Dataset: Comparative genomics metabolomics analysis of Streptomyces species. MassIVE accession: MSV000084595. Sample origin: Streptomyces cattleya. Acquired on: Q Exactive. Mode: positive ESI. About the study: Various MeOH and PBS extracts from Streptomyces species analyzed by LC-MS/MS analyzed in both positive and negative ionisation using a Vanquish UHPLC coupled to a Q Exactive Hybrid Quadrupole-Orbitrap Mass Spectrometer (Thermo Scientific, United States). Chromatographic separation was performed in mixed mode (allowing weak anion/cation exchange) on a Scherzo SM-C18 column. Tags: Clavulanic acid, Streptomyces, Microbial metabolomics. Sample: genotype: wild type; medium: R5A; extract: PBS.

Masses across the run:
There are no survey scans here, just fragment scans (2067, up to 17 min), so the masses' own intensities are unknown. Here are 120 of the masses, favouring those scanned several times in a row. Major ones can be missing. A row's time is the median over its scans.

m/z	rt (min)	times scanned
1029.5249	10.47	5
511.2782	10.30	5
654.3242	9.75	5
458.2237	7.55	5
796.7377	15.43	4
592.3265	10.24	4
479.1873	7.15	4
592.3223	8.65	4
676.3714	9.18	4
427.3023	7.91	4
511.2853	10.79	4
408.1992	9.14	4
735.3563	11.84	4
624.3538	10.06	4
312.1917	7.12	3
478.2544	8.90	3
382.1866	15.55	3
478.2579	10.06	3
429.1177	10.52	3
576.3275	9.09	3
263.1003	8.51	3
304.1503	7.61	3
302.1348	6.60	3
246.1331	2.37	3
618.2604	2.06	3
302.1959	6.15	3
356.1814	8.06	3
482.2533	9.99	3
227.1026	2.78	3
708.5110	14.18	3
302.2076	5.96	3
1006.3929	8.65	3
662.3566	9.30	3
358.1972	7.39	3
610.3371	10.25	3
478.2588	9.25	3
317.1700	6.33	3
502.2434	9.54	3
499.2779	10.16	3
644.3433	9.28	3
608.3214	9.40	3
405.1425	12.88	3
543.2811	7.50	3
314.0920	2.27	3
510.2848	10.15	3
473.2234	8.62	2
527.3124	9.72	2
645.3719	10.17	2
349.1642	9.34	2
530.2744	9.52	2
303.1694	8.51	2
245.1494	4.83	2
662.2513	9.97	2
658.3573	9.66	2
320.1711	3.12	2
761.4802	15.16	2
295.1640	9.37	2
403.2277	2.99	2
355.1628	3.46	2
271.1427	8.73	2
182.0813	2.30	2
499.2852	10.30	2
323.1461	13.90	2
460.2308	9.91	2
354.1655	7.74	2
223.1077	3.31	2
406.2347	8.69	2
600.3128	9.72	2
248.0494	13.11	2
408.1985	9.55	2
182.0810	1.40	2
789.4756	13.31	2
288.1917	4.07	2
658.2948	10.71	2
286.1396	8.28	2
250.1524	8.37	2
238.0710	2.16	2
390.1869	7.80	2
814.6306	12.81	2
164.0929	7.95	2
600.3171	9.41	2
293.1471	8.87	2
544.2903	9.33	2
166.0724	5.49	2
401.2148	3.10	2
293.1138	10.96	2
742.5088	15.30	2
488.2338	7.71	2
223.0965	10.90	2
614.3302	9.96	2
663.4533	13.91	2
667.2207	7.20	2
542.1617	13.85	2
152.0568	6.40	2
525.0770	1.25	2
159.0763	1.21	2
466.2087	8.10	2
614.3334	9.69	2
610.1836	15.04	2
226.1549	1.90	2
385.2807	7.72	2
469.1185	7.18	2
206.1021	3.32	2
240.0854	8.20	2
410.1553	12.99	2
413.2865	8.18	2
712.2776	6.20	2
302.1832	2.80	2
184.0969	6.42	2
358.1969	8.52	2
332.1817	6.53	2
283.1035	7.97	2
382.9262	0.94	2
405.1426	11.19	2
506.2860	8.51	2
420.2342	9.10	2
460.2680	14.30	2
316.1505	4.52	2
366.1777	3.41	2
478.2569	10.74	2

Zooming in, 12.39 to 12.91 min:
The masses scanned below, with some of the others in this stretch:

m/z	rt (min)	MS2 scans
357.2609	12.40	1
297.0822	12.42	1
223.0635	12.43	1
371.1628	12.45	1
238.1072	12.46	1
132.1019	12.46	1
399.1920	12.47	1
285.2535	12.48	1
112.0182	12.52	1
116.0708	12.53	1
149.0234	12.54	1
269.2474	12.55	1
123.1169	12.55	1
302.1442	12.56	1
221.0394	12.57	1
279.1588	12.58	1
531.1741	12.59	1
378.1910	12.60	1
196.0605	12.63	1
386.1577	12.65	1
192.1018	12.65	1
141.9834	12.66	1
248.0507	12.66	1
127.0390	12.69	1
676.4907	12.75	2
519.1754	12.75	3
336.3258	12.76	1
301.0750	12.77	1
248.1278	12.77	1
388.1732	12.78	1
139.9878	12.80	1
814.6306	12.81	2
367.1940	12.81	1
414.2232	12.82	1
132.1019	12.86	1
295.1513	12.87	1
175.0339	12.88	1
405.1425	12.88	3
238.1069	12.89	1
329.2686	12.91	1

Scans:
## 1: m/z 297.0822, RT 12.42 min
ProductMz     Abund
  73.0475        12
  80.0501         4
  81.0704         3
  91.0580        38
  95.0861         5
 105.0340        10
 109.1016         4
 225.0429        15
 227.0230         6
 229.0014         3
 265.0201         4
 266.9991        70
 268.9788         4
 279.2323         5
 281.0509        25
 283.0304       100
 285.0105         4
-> Reads as iron adduct ion (FeC10H25O4S+). Confidence 0.68.

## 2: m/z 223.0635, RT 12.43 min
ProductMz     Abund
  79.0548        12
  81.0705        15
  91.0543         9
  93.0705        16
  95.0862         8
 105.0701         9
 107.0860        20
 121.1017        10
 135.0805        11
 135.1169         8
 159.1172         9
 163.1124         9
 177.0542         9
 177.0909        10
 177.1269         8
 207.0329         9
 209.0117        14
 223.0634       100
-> Low-mass fragments fit 135.0805 C9H11O+, 107.0860 C8H11+, 105.0701 C8H9+, 95.0862 C7H11+, 93.0705 C7H9+, 91.0543 C7H7+, 81.0705 C6H9+, 79.0548 C6H7+. Often a marker: 91.0543 (benzyl or tropylium); isomers are possible. Formula: undetermined. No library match.

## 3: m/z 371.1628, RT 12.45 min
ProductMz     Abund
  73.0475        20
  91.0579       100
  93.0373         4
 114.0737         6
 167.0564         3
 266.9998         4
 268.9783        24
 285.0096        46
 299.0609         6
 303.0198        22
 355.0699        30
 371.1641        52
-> Reads as siloxane background ion. Confidence 0.95.

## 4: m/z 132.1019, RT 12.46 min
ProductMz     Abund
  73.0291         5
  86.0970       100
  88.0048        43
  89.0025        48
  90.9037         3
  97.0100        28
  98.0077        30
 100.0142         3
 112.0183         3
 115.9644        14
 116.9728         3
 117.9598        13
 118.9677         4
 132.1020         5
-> Ion C6H14NO2+, likely [M+H]+ of C6H13NO2; structure open. Much of the strong signal is not assigned to this ion.

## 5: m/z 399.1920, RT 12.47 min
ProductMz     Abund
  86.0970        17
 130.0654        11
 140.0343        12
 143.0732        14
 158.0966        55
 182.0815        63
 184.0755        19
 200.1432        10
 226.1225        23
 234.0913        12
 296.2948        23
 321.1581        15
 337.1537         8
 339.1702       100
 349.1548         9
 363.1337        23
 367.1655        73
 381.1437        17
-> Mass differences fit CH4O to 367.1655. Low-mass fragments fit 158.0966 C11H12N+, 140.0343 C6H6NO3+, 130.0654 C9H8N+, 86.0970 C5H12N+. Ranked ion formulas (unconfirmed): C22H27N2O5+, score 0.31. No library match.

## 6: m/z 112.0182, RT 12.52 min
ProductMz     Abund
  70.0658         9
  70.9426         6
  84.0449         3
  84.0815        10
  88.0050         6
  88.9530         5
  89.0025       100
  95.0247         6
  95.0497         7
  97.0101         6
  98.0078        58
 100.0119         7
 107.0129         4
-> Formula: undetermined. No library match.

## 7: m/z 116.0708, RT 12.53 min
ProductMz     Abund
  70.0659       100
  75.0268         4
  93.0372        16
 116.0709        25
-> Likely Proline, O=C(O)C1CCCN1 (C5H9NO2, [M+H]+). A better scan would help confirm this. Confidence 0.75.
Peak assignments: 116.0709: C5H10NO2+ (precursor); 70.0659: C4H8N+ pyrrolinium (proline/pyrrolidine immonium)
Ranked candidates for C5H9NO2 [M+H]+: Proline, O=C(O)C1CCCN1: 0.75; something else: 0.25

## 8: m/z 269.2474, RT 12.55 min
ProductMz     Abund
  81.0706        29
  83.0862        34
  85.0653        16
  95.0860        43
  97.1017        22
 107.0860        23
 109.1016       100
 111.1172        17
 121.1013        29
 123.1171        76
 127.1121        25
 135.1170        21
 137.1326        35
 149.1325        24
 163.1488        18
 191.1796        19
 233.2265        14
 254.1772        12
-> Ion C17H33O2+, likely [M+H]+ of C17H32O2; structure open. Confidence 0.83.
Peak assignments: 233.2265: C17H29+ (2 H2O lost); 191.1796: C14H23+; 137.1326: C10H17+ (C7H16O2 lost); 135.1170: C10H15+; 127.1121: C8H15O+ (C9H18O lost); 123.1171: C9H15+ (C8H18O2 lost); 121.1013: C9H13+; 111.1172: C8H15+ (C9H18O2 lost); 109.1016: C8H13+ (C9H20O2 lost); 107.0860: C8H11+; 97.1017: C7H13+ (C10H20O2 lost); 95.0860: C7H11+ (C10H22O2 lost); 85.0653: C5H9O+ (C12H24O lost); 83.0862: C6H11+ (C11H22O2 lost); 81.0706: C6H9+ (C11H24O2 lost)

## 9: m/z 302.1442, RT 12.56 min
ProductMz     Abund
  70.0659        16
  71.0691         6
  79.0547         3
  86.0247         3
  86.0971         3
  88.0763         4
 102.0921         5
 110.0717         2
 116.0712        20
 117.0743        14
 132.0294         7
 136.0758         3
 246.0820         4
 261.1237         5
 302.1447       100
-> Mass differences fit C4H8 to 246.0820. Low-mass fragments fit 116.0712 C5H10NO2+, 110.0717 C5H8N3+, 102.0921 C5H12NO+, 88.0763 C4H10NO+, 86.0971 C5H12N+, 79.0547 C6H7+. Often a marker: 86.0971 (leucine or isoleucine immonium); isomers are possible. Formula: undetermined. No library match.

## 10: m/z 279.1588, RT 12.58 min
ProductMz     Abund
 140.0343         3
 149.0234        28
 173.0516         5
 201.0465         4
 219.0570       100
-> Ion C16H23O4+, likely [M+H]+ of C16H22O4; structure open.

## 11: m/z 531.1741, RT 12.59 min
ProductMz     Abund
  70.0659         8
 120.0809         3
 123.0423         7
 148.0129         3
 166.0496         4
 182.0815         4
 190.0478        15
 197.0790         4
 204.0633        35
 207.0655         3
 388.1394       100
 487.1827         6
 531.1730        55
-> Ranked ion formulas (unconfirmed): C27H28N2NaO8+, score 0.46. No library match.

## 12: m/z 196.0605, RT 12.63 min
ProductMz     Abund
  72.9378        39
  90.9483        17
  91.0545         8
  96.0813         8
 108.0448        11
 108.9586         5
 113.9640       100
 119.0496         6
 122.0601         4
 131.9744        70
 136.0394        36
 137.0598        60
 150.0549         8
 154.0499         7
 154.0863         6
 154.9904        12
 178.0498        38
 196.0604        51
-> Composition C9H10NO4+; not identified further. Much of the strong signal is not assigned to this ion.

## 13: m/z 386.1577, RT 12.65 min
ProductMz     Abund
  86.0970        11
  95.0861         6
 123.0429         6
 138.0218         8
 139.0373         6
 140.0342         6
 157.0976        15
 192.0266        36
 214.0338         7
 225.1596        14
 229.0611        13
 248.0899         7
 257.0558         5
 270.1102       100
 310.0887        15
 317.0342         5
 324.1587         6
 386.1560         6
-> Ion C19H25NNaO6+, likely [M+Na]+ of C19H25NO6; structure open. Another ion of the same compound would help confirm this. Confidence 0.87.
Peak assignments: 386.1560: C19H25NNaO6+ (precursor); 324.1587: C18H23NNaO3+ (CH2O3 lost); 270.1102: C14H17NNaO3+ (C5H8O3 lost); 248.0899: C11H15NNaO4+ (C8H10O2 lost); 192.0266: C7H7NNaO4+ (C12H18O2 lost); 140.0342: C6H6NO3+; 139.0373: C5H8NaO3+; 123.0429: C5H8NaO2+; 95.0861: C7H11+; 86.0970: C5H12N+

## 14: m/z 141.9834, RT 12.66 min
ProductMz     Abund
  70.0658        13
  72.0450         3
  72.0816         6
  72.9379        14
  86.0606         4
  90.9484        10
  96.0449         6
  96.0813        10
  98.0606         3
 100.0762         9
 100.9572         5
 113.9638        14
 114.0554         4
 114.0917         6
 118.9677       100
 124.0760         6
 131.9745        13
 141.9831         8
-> Reads as chromium adduct ion (CrC2H6N2O2+). Confidence 0.60.

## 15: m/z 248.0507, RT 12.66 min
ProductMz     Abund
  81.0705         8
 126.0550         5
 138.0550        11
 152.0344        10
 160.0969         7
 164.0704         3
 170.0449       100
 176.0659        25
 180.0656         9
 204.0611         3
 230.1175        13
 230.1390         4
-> Formula: undetermined. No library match.

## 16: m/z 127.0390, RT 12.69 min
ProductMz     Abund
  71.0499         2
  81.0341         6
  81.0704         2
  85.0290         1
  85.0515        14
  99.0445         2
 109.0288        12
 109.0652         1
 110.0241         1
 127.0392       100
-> Composition C6H7O3+; not identified further. Confidence 1.00. Likely class: Phenols.
Peak assignments: 127.0392: C6H7O3+ (precursor); 109.0288: C6H5O2+ (H2O lost); 99.0445: C5H7O2+ (CO lost); 81.0341: C5H5O+ (CH2O2 lost); 71.0499: C4H7O+ (C2O2 lost)

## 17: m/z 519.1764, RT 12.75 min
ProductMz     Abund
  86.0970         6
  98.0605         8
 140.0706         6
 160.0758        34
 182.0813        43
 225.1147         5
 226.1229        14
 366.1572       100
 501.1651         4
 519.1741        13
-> Low-mass fragments fit 140.0706 C7H10NO2+, 98.0605 C5H8NO+, 86.0970 C5H12N+. Formula: undetermined. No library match.

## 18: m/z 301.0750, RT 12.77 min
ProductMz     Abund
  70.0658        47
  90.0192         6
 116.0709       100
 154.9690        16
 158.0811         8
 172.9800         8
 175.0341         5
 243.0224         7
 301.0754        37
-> Low-mass fragments fit 70.0658 C4H8N+. Often a marker: 70.0658 (proline immonium); isomers are possible. Ranked ion formulas (unconfirmed): C8H14N4NaO7+, score 0.10. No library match.

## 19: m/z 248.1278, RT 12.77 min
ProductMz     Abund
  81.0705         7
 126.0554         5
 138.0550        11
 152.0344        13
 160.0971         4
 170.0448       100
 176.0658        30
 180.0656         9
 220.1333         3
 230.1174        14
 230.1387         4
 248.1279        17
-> Composition C14H18NO3+; not identified further. Much of the strong signal is not assigned to this ion.

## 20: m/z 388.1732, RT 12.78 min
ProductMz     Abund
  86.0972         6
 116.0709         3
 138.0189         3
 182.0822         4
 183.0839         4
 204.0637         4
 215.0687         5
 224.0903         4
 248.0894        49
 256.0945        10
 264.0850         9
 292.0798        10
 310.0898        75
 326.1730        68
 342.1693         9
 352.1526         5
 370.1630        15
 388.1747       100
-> Ion C19H27NNaO6+, likely [M+Na]+ of C19H27NO6; structure open. Confidence 0.96.
Peak assignments: 388.1747: C19H27NNaO6+ (precursor); 370.1630: C19H25NNaO5+ (H2O lost); 342.1693: C18H25NNaO4+ (CH2O2 lost); 326.1730: C18H25NNaO3+ (CH2O3 lost); 292.0798: C12H15NNaO6+ (C7H12 lost); 264.0850: C11H15NNaO5+ (C8H12O lost); 256.0945: C13H15NNaO3+ (C6H12O3 lost); 248.0894: C11H15NNaO4+ (C8H12O2 lost); 224.0903: C9H15NNaO4+ (C10H12O2 lost); 215.0687: C11H12NaO3+ (C8H15NO3 lost); 204.0637: C9H11NNaO3+ (C10H16O3 lost); 182.0822: C9H12NO3+; 138.0189: C6H4NO3+; 116.0709: C5H10NO2+; 86.0972: C5H12N+
Ranked candidates for C19H27NO6 [M+Na]+: Harzianic acid, CCCC=CC=CC(O)=C1C(=O)C(CC(O)(C(=O)O)C(C)C)N(C)C1=O: 0.44; CCCC=CC=CC(O)=C1C(=O)NC(CC(O)(C(=O)O)C(C)CC)C1=O (in silico): 0.03; something else: 0.53

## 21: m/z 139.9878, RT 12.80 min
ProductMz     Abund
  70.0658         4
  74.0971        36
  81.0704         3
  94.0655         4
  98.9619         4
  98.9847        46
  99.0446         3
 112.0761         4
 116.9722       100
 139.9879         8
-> Reads as inorganic or metal-containing ion. Confidence 0.80.

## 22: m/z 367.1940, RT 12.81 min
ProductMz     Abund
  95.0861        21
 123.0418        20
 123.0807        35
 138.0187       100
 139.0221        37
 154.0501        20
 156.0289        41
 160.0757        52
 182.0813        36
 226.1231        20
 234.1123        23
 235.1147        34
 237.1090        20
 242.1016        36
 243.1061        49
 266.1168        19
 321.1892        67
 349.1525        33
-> Mass differences fit CH2O2 to 321.1892. Low-mass fragments fit 154.0501 C7H8NO3+, 123.0807 C8H11O+, 95.0861 C7H11+. Formula: undetermined. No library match.

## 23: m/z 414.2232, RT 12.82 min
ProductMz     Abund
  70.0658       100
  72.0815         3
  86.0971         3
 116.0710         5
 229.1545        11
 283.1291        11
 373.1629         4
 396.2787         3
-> Ion C19H32N3O7+, likely [M+H]+ of C19H31N3O7; structure open. Confidence 0.72.
Peak assignments: 283.1291: C13H19N2O5+ (C6H13NO2 lost); 229.1545: C11H21N2O3+ (C8H11NO4 lost); 116.0710: C5H10NO2+; 70.0658: C4H8N+

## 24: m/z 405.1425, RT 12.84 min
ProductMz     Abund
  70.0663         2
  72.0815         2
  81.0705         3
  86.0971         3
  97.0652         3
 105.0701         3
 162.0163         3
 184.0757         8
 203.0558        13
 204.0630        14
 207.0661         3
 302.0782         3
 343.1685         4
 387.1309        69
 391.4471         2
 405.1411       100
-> Ion C21H22N2NaO5+, likely [M+Na]+ of C21H22N2O5; structure open. Confidence 0.74.
Peak assignments: 405.1411: C21H22N2NaO5+ (precursor); 387.1309: C21H20N2NaO4+ (H2O lost); 207.0661: C11H11O4+ (C10H11N2NaO lost); 204.0630: C9H11NNaO3+; 203.0558: C9H10NNaO3+•; 184.0757: C12H10NO+; 162.0163: C6H5NNaO3+; 105.0701: C8H9+; 86.0971: C5H12N+

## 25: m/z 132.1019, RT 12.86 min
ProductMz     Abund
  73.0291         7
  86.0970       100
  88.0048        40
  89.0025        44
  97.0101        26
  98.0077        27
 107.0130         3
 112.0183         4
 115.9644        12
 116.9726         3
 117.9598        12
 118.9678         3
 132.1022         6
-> Ion C6H14NO2+, likely [M+H]+ of C6H13NO2; structure open. Much of the strong signal is not assigned to this ion.

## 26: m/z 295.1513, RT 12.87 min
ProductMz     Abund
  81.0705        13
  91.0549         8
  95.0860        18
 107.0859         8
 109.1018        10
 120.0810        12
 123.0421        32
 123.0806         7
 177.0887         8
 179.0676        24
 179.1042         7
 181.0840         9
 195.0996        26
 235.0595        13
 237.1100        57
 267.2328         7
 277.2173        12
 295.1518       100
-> Low-mass fragments fit 123.0806 C8H11O+, 120.0810 C8H10N+, 109.1018 C8H13+, 107.0859 C8H11+, 95.0860 C7H11+, 91.0549 C7H7+, 81.0705 C6H9+. Often a marker: 120.0810 (phenylalanine immonium); isomers are possible. Formula: undetermined. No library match.

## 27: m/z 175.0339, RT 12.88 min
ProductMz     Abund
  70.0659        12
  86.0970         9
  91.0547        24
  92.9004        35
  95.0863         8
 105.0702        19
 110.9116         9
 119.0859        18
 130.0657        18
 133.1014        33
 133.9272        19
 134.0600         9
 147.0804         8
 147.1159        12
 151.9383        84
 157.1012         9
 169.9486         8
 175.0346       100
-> Formula: undetermined. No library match.

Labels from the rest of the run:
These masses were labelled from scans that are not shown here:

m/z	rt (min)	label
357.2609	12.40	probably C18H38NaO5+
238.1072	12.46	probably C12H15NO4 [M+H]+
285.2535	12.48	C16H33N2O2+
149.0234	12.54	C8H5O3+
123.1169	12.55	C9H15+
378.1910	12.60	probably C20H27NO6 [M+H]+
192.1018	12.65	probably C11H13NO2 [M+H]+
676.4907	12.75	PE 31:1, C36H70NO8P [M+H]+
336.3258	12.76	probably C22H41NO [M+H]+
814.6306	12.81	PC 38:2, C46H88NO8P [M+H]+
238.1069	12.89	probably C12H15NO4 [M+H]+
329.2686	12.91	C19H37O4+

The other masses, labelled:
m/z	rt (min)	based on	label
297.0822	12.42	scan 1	probably an iron adduct ion
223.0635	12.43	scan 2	no label
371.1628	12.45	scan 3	probably a siloxane background ion
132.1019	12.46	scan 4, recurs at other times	probably C6H13NO2 [M+H]+ (the spectrum may be mixed) (perhaps background, or a peak's tail)
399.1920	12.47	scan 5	no label
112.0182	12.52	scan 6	no label
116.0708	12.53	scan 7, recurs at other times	likely Proline, C5H9NO2 [M+H]+ (perhaps background, or a peak's tail)
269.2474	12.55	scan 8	probably C17H32O2 [M+H]+
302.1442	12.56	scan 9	no label
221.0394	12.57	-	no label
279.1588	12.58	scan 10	probably C16H22O4 [M+H]+
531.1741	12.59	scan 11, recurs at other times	no label (perhaps background, or a peak's tail)
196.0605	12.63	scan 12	probably C9H10NO4+ (the spectrum may be mixed)
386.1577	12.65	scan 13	probably C19H25NO6 [M+Na]+
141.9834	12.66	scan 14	probably a chromium adduct ion
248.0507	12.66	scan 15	no label
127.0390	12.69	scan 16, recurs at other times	C6H7O3+ (perhaps background, or a peak's tail)
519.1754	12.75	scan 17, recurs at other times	no label (perhaps background, or a peak's tail)
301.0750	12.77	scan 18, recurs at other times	no label (perhaps background, or a peak's tail)
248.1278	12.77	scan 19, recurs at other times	probably C14H18NO3+ (the spectrum may be mixed) (perhaps background, or a peak's tail)
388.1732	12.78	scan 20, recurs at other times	probably C19H27NO6 [M+Na]+ (perhaps background, or a peak's tail)
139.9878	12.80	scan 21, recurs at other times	probably an inorganic or metal-containing ion (perhaps background, or a peak's tail)
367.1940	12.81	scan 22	no label
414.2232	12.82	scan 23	probably C19H31N3O7 [M+H]+
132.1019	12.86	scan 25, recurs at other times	probably C6H13NO2 [M+H]+ (the spectrum may be mixed) (perhaps background, or a peak's tail)
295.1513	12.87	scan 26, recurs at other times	no label (perhaps background, or a peak's tail)
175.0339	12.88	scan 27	no label
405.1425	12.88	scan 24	probably C21H22N2O5 [M+Na]+